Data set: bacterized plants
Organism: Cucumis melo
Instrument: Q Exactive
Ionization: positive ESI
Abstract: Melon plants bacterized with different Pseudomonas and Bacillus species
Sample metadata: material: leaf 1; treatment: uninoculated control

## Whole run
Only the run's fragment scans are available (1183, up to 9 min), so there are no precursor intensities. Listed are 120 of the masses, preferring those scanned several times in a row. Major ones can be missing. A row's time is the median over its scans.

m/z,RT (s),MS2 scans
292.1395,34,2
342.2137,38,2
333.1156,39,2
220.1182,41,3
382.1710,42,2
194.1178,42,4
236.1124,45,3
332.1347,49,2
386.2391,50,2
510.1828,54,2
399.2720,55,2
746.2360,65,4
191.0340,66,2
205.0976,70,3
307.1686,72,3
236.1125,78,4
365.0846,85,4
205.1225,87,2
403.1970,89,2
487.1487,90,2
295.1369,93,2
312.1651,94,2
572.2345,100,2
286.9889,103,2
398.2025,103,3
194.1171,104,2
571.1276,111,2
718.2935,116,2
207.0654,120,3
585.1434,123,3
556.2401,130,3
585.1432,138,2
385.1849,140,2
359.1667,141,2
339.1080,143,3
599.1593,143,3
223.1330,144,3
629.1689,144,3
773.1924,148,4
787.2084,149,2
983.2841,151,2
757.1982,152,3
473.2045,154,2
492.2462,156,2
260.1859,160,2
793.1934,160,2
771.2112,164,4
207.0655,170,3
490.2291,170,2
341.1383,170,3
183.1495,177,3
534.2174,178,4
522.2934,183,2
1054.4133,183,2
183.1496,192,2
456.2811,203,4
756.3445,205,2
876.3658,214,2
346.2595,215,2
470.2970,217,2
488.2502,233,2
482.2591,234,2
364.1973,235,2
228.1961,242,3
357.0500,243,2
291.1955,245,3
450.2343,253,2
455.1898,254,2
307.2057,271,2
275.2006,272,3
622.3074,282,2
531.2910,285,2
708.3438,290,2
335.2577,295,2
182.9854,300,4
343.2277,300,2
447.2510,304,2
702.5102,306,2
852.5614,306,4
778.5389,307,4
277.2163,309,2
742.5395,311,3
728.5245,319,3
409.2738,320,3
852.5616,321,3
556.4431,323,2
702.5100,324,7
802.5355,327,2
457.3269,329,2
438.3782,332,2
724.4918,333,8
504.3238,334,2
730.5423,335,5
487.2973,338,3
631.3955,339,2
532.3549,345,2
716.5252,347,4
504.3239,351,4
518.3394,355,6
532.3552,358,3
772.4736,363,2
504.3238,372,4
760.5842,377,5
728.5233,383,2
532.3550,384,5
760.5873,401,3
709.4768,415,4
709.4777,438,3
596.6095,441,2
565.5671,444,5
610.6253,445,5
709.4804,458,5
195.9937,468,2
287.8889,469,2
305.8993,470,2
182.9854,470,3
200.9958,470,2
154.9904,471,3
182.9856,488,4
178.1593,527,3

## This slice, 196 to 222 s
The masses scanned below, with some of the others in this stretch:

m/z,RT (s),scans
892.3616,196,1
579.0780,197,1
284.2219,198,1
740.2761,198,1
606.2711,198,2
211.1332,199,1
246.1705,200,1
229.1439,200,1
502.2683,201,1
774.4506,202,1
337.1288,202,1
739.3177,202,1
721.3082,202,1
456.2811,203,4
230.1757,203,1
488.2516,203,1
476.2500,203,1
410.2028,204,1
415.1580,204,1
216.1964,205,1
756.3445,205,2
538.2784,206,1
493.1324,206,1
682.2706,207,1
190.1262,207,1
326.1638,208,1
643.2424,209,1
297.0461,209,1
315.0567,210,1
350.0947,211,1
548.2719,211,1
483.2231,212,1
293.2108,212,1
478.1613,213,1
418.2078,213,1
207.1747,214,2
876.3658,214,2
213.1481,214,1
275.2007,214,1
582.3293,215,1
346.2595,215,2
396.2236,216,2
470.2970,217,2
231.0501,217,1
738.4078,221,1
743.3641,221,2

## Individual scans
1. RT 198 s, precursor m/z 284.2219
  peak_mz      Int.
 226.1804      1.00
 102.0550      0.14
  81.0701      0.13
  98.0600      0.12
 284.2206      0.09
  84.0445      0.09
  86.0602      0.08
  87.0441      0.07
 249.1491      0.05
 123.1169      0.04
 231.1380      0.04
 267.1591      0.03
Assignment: Likely formula C16H29NO3 ([M+H]+, ion C16H30NO3+).
Peaks:
- 81.0701 = C6H9+
- 84.0445 = C4H6NO+
- 86.0602 = C4H8NO+
- 87.0441 = C4H7O2+
- 98.0600 = C5H8NO+
- 102.0550 = C4H8NO2+
- 123.1169 = C9H15+
- 226.1804 = C13H24NO2+
- 284.2206 = C16H30NO3+ (precursor)

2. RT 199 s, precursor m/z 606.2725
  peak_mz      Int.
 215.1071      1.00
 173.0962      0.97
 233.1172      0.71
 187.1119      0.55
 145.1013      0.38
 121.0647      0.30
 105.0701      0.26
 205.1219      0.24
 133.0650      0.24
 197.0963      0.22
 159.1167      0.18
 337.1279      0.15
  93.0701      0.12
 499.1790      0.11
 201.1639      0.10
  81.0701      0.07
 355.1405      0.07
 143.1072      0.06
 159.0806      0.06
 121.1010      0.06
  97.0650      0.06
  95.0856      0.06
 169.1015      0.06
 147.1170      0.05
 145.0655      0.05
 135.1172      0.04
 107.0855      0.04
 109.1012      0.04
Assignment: Small ions: 169.1015 C13H13+, 159.1167 C12H15+, 145.1013 C11H13+, 143.1072 C8H15O2+, 121.1010 C9H13+, 121.0647 C8H9O+, 105.0701 C8H9+, 97.0650 C6H9O+, 95.0856 C7H11+, 93.0701 C7H9+, 81.0701 C6H9+. Candidate ion formulas, none certain: C34H40NO9+ 0.12.

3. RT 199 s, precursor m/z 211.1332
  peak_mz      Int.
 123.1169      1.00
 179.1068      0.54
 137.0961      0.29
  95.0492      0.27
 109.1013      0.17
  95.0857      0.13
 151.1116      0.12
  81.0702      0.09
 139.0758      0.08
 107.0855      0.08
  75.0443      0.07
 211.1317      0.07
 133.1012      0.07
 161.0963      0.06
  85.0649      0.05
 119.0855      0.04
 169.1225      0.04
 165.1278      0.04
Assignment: Composition C12H19O3+; not identified further.
Peaks:
- 75.0443 = C3H7O2+
- 81.0702 = C6H9+
- 85.0649 = C5H9O+
- 95.0492 = C6H7O+
- 95.0857 = C7H11+
- 107.0855 = C8H11+
- 109.1013 = C8H13+
- 119.0855 = C9H11+
- 123.1169 = C9H15+
- 133.1012 = C10H13+
- 137.0961 = C9H13O+
- 139.0758 = C8H11O2+
- 151.1116 = C10H15O+
- 161.0963 = C11H13O+
- 179.1068 = C11H15O2+
- 211.1317 = C12H19O3+ (precursor)

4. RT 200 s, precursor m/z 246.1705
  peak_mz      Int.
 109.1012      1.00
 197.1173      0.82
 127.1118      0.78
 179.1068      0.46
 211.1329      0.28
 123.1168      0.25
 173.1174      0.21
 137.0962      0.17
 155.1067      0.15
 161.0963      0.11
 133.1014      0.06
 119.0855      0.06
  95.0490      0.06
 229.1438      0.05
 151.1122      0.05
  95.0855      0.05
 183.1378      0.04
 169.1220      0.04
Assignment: Composition C12H24NO4+; not identified further. Likely class: Keto acids and derivatives.
Peaks:
- 95.0490 = C6H7O+
- 95.0855 = C7H11+
- 109.1012 = C8H13+
- 119.0855 = C9H11+
- 123.1168 = C9H15+
- 127.1118 = C8H15O+
- 133.1014 = C10H13+
- 137.0962 = C9H13O+
- 151.1122 = C10H15O+
- 155.1067 = C9H15O2+
- 161.0963 = C11H13O+
- 173.1174 = C9H17O3+
- 179.1068 = C11H15O2+
- 197.1173 = C11H17O3+
- 211.1329 = C12H19O3+
- 229.1438 = C12H21O4+

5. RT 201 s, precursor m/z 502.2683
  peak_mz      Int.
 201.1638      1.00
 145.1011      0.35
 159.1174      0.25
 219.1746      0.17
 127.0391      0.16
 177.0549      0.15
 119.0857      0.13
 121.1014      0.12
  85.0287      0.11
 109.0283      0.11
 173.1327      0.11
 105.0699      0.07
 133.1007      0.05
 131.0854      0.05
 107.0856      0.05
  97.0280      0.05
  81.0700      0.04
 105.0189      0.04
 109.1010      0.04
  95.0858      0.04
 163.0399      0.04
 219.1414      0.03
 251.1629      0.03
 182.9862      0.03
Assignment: Likely formula C24H36O10 ([M+NH4]+, ion C24H40NO10+).
Peaks:
- 81.0700 = C6H9+
- 85.0287 = C4H5O2+
- 95.0858 = C7H11+
- 97.0280 = C5H5O2+
- 105.0189 = C3H5O4+
- 105.0699 = C8H9+
- 107.0856 = C8H11+
- 109.0283 = C6H5O2+
- 109.1010 = C8H13+
- 119.0857 = C9H11+
- 121.1014 = C9H13+
- 127.0391 = C6H7O3+
- 131.0854 = C10H11+
- 133.1007 = C10H13+
- 145.1011 = C11H13+
- 159.1174 = C12H15+
- 173.1327 = C13H17+
- 177.0549 = C10H9O3+
- 201.1638 = C15H21+
- 219.1746 = C15H23O+

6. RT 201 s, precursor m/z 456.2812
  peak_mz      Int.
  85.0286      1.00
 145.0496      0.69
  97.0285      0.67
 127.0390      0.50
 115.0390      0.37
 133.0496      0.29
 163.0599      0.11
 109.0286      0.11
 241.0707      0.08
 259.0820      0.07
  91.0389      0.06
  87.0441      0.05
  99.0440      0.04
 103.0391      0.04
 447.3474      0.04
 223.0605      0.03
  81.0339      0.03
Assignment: Tentatively CCCCCCCCOC1OC(COC2OC(C)C(O)C(O)C2O)C(O)C(O)C1O or a related isomer (C20H38O10, [M+NH4]+). Likely class: Fatty Acyls.
Peaks:
- 85.0286 = C4H5O2+
- 87.0441 = C4H7O2+
- 91.0389 = C3H7O3+
- 97.0285 = C5H5O2+
- 99.0440 = C5H7O2+
- 109.0286 = C6H5O2+
- 115.0390 = C5H7O3+
- 127.0390 = C6H7O3+
- 133.0496 = C5H9O4+
- 145.0496 = C6H9O4+
- 163.0599 = C6H11O5+
- 241.0707 = C11H13O6+

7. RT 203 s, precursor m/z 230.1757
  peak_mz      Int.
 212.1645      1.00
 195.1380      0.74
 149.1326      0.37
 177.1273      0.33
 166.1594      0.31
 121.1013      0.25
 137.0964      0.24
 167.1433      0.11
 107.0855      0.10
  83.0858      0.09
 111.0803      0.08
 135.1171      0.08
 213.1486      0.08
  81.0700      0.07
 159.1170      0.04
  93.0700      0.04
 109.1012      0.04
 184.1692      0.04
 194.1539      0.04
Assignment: Composition C12H24NO3+; not identified further.
Peaks:
- 81.0700 = C6H9+
- 83.0858 = C6H11+
- 93.0700 = C7H9+
- 107.0855 = C8H11+
- 109.1012 = C8H13+
- 111.0803 = C7H11O+
- 121.1013 = C9H13+
- 135.1171 = C10H15+
- 137.0964 = C9H13O+
- 149.1326 = C11H17+
- 159.1170 = C12H15+
- 166.1594 = C11H20N+
- 167.1433 = C11H19O+
- 177.1273 = C12H17O+
- 184.1692 = C11H22NO+
- 195.1380 = C12H19O2+
- 212.1645 = C12H22NO2+
- 213.1486 = C12H21O3+

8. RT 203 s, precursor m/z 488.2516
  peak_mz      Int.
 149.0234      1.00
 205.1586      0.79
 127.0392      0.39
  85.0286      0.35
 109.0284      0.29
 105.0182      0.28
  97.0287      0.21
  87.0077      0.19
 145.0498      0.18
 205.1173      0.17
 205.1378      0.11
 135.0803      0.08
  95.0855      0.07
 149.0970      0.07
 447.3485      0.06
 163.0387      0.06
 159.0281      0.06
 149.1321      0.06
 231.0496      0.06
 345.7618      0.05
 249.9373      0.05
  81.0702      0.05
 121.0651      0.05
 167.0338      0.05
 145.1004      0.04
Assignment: Small ions: 149.1321 C11H17+, 127.0392 C6H7O3+, 109.0284 C6H5O2+, 105.0182 C3H5O4+, 97.0287 C5H5O2+, 95.0855 C7H11+, 87.0077 C3H3O3+, 85.0286 C4H5O2+.

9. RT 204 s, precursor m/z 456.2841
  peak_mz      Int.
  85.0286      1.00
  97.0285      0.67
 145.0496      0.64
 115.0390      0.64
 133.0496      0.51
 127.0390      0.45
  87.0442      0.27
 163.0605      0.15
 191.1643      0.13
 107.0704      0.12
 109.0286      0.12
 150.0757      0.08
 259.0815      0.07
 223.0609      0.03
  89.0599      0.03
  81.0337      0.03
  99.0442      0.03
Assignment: Small ions: 127.0390 C6H7O3+, 115.0390 C5H7O3+, 109.0286 C6H5O2+, 107.0704 C4H11O3+, 97.0285 C5H5O2+, 87.0442 C4H7O2+, 85.0286 C4H5O2+.

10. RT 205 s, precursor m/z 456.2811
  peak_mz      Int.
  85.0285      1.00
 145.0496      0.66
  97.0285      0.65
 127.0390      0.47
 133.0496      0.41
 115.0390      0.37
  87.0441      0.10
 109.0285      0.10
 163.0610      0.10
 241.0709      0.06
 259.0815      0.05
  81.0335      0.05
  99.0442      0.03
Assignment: Tentatively CCCCCCCCOC1OC(COC2OC(C)C(O)C(O)C2O)C(O)C(O)C1O or a related isomer (C20H38O10, [M+NH4]+).
Peaks:
- 81.0335 = C5H5O+
- 85.0285 = C4H5O2+
- 87.0441 = C4H7O2+
- 97.0285 = C5H5O2+
- 109.0285 = C6H5O2+
- 115.0390 = C5H7O3+
- 127.0390 = C6H7O3+
- 133.0496 = C5H9O4+
- 145.0496 = C6H9O4+
- 163.0610 = C6H11O5+
- 241.0709 = C11H13O6+

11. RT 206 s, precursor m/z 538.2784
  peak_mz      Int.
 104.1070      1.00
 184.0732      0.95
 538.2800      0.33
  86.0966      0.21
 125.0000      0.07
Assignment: Candidate ion formulas, none certain: C29H41NNaO7+ 0.57. If right, neutral C29H41NO7, [M+Na]+. If C29H41NNaO7+: assigned product ions: 104.1070 C5H14NO+, 86.0966 C5H12N+.

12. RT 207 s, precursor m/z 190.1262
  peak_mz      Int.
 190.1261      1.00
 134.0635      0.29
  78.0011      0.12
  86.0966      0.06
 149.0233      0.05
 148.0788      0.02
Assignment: Likely formula C9H19NOS ([M+H]+, ion C9H20NOS+).
Peaks:
- 78.0011 = CH4NOS+
- 86.0966 = C5H12N+
- 134.0635 = C5H12NOS+
- 148.0788 = C6H14NOS+
- 190.1261 = C9H20NOS+ (precursor)

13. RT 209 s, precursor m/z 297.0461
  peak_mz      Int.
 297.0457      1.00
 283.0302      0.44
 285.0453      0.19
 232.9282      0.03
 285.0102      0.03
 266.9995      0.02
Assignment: Candidate ion formulas, none certain: C9H13O11+ 0.46; C13H14ClN2O2S+ 0.41.

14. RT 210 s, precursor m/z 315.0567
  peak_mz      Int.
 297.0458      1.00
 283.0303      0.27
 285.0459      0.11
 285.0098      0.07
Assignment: Neutral losses: H2O to 297.0458, CH2O to 285.0459, CH4O to 283.0303. Candidate ion formulas, none certain: C9H15O12+ 0.78; C10H11N4O8+ 0.08. If right, neutral C9H14O12, [M+H]+. If C9H15O12+: fragments: 297.0458 C9H13O11+, 285.0459 C8H13O11+, 285.0098 C7H9O12+, 283.0303 C8H11O11+.

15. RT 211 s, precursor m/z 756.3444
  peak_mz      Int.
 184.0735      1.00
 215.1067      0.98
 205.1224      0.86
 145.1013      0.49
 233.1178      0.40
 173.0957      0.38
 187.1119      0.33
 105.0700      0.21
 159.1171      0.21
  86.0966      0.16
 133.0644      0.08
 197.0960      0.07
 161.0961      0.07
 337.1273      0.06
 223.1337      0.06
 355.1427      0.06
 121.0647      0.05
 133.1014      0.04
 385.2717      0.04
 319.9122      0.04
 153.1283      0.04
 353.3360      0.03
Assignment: Candidate ion formulas, none certain: C36H54NO16+ 0.69. If C36H54NO16+: assigned ions: 337.1273 C17H21O7+, 233.1178 C14H17O3+, 223.1337 C13H19O3+, 215.1067 C14H15O2+, 205.1224 C13H17O2+, 197.0960 C14H13O+, 187.1119 C13H15O+, 173.0957 C12H13O+, 161.0961 C11H13O+, 159.1171 C12H15+, 153.1283 C10H17O+, 145.1013 C11H13+, 133.1014 C10H13+, 133.0644 C9H9O+, 121.0647 C8H9O+, 105.0700 C8H9+.

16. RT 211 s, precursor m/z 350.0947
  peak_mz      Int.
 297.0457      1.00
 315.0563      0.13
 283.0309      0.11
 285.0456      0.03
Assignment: Neutral losses: H2O + NH3 to 315.0563. Candidate ion formulas, none certain: C20H17NO3P+ 0.71; C21H17ClNO2+ 0.19.

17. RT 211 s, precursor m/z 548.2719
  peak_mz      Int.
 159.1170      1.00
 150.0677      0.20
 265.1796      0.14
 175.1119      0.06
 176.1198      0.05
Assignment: Candidate ion formulas, none certain: C25H42NO12+ 0.73. If right, neutral C25H38O12, [M+NH4]+. If C25H42NO12+: assigned product ions: 265.1796 C16H25O3+, 175.1119 C12H15O+, 159.1170 C12H15+.

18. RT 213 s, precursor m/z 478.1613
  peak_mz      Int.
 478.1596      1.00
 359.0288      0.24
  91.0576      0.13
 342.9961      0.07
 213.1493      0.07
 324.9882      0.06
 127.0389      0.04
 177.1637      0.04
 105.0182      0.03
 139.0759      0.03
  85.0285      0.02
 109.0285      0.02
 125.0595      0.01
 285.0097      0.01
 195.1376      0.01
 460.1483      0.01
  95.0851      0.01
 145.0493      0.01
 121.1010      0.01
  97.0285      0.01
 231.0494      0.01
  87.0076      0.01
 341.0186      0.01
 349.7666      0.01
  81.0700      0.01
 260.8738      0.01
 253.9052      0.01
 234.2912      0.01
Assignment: Small ions: 139.0759 C8H11O2+, 127.0389 C6H7O3+, 109.0285 C6H5O2+, 105.0182 C3H5O4+, 85.0285 C4H5O2+.

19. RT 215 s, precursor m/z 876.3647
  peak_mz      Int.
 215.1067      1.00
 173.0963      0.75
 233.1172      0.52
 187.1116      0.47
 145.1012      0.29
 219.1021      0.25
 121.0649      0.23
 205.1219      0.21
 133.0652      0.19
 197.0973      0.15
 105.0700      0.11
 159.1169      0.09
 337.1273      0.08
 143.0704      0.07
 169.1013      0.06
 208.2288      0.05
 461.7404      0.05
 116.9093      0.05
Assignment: Small ions: 169.1013 C13H13+, 159.1169 C12H15+, 145.1012 C11H13+, 143.0704 C7H11O3+, 121.0649 C8H9O+, 105.0700 C8H9+.

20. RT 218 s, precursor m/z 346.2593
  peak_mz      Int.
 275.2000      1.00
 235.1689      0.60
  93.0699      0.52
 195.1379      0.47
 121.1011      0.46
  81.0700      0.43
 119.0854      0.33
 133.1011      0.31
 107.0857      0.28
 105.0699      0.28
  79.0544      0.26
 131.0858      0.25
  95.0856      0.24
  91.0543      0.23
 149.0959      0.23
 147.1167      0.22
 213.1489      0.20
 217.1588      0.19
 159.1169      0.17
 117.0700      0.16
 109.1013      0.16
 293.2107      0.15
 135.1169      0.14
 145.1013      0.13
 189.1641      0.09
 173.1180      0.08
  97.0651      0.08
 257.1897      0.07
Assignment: A weak lead: FA 18:2;O3, C18H32O5, [M+NH4]+.
Peaks:
- 79.0544 = C6H7+
- 81.0700 = C6H9+
- 91.0543 = C7H7+
- 93.0699 = C7H9+
- 95.0856 = C7H11+
- 97.0651 = C6H9O+
- 105.0699 = C8H9+
- 107.0857 = C8H11+
- 109.1013 = C8H13+
- 117.0700 = C9H9+
- 119.0854 = C9H11+
- 121.1011 = C9H13+
- 131.0858 = C10H11+
- 133.1011 = C10H13+
- 135.1169 = C10H15+
- 145.1013 = C11H13+
- 147.1167 = C11H15+
- 149.0959 = C10H13O+
- 159.1169 = C12H15+
- 173.1180 = C9H17O3+
- 189.1641 = C14H21+
- 213.1489 = C12H21O3+
- 217.1588 = C15H21O+
- 235.1689 = C15H23O2+
- 257.1897 = C18H25O+
- 275.2000 = C18H27O2+
- 293.2107 = C18H29O3+

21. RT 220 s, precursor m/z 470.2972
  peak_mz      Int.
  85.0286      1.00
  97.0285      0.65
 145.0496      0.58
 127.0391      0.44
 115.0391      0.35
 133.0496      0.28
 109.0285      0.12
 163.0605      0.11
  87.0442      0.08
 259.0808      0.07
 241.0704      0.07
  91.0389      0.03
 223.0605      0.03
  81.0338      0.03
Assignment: Likely formula C21H40O10 ([M+NH4]+, ion C21H44NO10+). Likely class: Fatty Acyls.
Peaks:
- 85.0286 = C4H5O2+
- 87.0442 = C4H7O2+
- 97.0285 = C5H5O2+
- 109.0285 = C6H5O2+
- 115.0391 = C5H7O3+
- 127.0391 = C6H7O3+
- 133.0496 = C5H9O4+
- 145.0496 = C6H9O4+
- 163.0605 = C6H11O5+
- 241.0704 = C11H13O6+

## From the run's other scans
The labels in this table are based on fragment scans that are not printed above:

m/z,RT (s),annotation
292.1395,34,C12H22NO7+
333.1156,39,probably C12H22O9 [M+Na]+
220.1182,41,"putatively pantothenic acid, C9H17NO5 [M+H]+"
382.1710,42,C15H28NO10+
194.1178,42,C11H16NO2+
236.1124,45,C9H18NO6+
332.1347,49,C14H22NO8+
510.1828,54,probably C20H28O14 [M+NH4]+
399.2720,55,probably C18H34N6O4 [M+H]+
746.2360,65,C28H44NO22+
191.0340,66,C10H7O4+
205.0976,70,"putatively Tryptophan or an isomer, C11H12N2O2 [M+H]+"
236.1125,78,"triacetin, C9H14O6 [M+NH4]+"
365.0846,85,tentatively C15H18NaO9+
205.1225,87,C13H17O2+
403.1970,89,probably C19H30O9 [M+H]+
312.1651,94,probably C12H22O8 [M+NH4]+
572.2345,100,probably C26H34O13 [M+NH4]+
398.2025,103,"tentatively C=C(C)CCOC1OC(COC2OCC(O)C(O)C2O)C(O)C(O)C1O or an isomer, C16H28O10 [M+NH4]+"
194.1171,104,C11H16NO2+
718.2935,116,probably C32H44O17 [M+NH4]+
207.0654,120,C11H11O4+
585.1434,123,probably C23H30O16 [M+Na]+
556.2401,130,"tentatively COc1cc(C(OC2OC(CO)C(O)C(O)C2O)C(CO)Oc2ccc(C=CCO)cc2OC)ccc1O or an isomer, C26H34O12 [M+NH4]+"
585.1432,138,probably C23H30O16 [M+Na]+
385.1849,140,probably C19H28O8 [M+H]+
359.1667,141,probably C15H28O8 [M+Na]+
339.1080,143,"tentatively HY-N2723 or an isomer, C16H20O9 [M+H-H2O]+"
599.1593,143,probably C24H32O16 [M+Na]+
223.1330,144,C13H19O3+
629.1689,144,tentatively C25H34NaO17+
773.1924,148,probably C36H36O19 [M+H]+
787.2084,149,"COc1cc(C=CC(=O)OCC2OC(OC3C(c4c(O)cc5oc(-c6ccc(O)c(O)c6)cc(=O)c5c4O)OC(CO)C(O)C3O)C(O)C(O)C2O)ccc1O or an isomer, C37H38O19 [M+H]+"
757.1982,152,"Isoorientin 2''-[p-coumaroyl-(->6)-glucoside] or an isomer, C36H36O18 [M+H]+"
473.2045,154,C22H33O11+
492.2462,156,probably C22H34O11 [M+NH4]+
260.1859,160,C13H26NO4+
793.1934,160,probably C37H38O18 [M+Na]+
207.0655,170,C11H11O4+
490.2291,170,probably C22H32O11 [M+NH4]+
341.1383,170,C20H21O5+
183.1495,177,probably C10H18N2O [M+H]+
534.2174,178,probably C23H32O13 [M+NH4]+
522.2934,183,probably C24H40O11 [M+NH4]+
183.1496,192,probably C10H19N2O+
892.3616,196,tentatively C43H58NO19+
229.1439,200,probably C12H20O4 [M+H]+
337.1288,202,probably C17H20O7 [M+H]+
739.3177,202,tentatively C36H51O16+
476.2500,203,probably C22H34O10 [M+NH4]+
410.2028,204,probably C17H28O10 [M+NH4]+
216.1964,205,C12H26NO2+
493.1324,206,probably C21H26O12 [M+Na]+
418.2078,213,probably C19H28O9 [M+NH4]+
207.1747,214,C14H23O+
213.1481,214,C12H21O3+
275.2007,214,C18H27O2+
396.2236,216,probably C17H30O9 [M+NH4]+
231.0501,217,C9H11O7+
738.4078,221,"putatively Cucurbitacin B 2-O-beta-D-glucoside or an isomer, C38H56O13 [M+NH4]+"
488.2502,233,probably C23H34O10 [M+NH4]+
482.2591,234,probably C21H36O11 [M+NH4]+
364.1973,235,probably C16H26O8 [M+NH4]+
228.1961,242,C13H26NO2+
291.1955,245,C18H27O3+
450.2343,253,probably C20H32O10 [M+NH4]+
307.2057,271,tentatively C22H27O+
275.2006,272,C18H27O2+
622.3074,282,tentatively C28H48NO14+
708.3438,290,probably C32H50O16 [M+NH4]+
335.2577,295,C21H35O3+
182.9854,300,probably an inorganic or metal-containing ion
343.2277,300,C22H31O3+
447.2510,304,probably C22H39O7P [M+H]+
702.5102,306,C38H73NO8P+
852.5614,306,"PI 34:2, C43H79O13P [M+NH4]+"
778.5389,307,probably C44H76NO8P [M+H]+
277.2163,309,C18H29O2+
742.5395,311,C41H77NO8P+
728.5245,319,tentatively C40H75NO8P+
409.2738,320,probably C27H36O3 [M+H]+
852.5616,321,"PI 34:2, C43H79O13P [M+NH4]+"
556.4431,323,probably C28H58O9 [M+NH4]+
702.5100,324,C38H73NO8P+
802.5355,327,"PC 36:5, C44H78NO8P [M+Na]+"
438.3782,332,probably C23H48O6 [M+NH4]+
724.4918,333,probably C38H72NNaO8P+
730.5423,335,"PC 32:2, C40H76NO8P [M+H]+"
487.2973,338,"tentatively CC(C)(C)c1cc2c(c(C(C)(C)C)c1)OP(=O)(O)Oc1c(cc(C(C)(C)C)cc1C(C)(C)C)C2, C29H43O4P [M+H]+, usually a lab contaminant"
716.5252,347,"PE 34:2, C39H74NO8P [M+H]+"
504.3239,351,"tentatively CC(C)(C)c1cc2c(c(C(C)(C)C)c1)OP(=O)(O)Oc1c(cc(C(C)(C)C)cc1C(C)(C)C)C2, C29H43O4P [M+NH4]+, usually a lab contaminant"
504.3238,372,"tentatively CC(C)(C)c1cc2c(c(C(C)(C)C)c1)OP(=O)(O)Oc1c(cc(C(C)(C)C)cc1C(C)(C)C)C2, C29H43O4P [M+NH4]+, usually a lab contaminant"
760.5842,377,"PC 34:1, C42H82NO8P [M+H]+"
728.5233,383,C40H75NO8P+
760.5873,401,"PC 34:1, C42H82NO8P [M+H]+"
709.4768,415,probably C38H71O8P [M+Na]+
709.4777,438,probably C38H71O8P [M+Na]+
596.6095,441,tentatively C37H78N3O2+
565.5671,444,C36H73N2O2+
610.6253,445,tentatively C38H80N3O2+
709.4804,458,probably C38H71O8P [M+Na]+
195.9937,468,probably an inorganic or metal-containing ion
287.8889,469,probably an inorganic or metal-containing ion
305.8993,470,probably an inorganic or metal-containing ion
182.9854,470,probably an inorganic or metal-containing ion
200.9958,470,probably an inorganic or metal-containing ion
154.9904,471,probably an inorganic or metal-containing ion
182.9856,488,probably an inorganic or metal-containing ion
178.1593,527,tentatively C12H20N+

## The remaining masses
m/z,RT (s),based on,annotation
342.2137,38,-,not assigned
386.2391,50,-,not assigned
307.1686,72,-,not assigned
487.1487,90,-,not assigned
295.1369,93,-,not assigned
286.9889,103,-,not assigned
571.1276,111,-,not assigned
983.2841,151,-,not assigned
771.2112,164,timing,probably [M+H]+ of the molecule that gives 793.1934 (C37H38O18)
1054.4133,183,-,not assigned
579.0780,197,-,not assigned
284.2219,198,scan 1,probably C16H29NO3 [M+H]+
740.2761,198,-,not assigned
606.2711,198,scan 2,not assigned
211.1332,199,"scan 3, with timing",probably [M+H-H2O]+ of the molecule that gives 229.1439 (C12H20O4)
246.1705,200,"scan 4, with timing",probably [M+NH4]+ of the molecule that gives 229.1439 (C12H20O4)
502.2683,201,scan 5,probably C24H36O10 [M+NH4]+
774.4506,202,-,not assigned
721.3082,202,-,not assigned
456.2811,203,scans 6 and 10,"tentatively CCCCCCCCOC1OC(COC2OC(C)C(O)C(O)C2O)C(O)C(O)C1O or an isomer, C20H38O10 [M+NH4]+"
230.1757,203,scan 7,C12H24NO3+
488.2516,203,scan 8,not assigned
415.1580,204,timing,probably [M+Na]+ of the molecule that gives 410.2028 (C17H28O10)
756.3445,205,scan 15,not assigned
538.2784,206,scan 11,not assigned
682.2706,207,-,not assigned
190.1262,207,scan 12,probably C9H19NOS [M+H]+
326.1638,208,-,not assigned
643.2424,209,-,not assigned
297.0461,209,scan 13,not assigned
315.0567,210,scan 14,not assigned
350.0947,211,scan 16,not assigned
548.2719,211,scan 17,not assigned
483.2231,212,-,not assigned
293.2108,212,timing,probably [M+H-2H2O]+ of the molecule that gives 346.2595 (tentatively FA 18:2;O3)
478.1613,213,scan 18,not assigned
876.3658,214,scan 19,not assigned
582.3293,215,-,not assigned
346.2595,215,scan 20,"tentatively FA 18:2;O3, C18H32O5 [M+NH4]+"
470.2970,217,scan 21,probably C21H40O10 [M+NH4]+
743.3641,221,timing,probably [M+Na]+ of the molecule that gives 738.4078 (putatively Cucurbitacin B 2-O-beta-D-glucoside or an isomer)
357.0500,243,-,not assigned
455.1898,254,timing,probably [M+Na]+ of the molecule that gives 450.2343 (C20H32O10)
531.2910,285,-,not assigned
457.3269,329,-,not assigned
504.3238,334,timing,"probably [M+NH4]+ of the molecule that gives 487.2973 (C29H43O4P), usually a lab contaminant"
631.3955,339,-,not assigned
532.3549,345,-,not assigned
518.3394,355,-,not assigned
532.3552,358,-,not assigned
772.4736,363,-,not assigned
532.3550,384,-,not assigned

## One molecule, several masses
- At 160 s, 2 masses probably come from one molecule, C37H38O18: 793.1934 [M+Na]+ and 771.2112 [M+H]+.
- At 200 s, 3 masses probably come from one molecule, C12H20O4: 229.1439 [M+H]+, 246.1705 [M+NH4]+ and 211.1332 [M+H-H2O]+.
- At 204 s, 2 masses probably come from one molecule, C17H28O10: 410.2028 [M+NH4]+ and 415.1580 [M+Na]+.
- At 215 s, 2 masses probably come from one molecule, tentatively FA 18:2;O3 (C18H32O5): 346.2595 [M+NH4]+ and 293.2108 [M+H-2H2O]+.
- At 221 s, 2 masses probably come from one molecule, putatively Cucurbitacin B 2-O-beta-D-glucoside or an isomer (C38H56O13): 738.4078 [M+NH4]+ and 743.3641 [M+Na]+.
- At 253 s, 2 masses probably come from one molecule, C20H32O10: 450.2343 [M+NH4]+ and 455.1898 [M+Na]+.
- At 338 s, 2 masses probably come from one molecule, tentatively CC(C)(C)c1cc2c(c(C(C)(C)C)c1)OP(=O)(O)Oc1c(cc(C(C)(C)C)cc1C(C)(C)C)C2 (C29H43O4P), usually a lab contaminant: 487.2973 [M+H]+ and 504.3238 [M+NH4]+.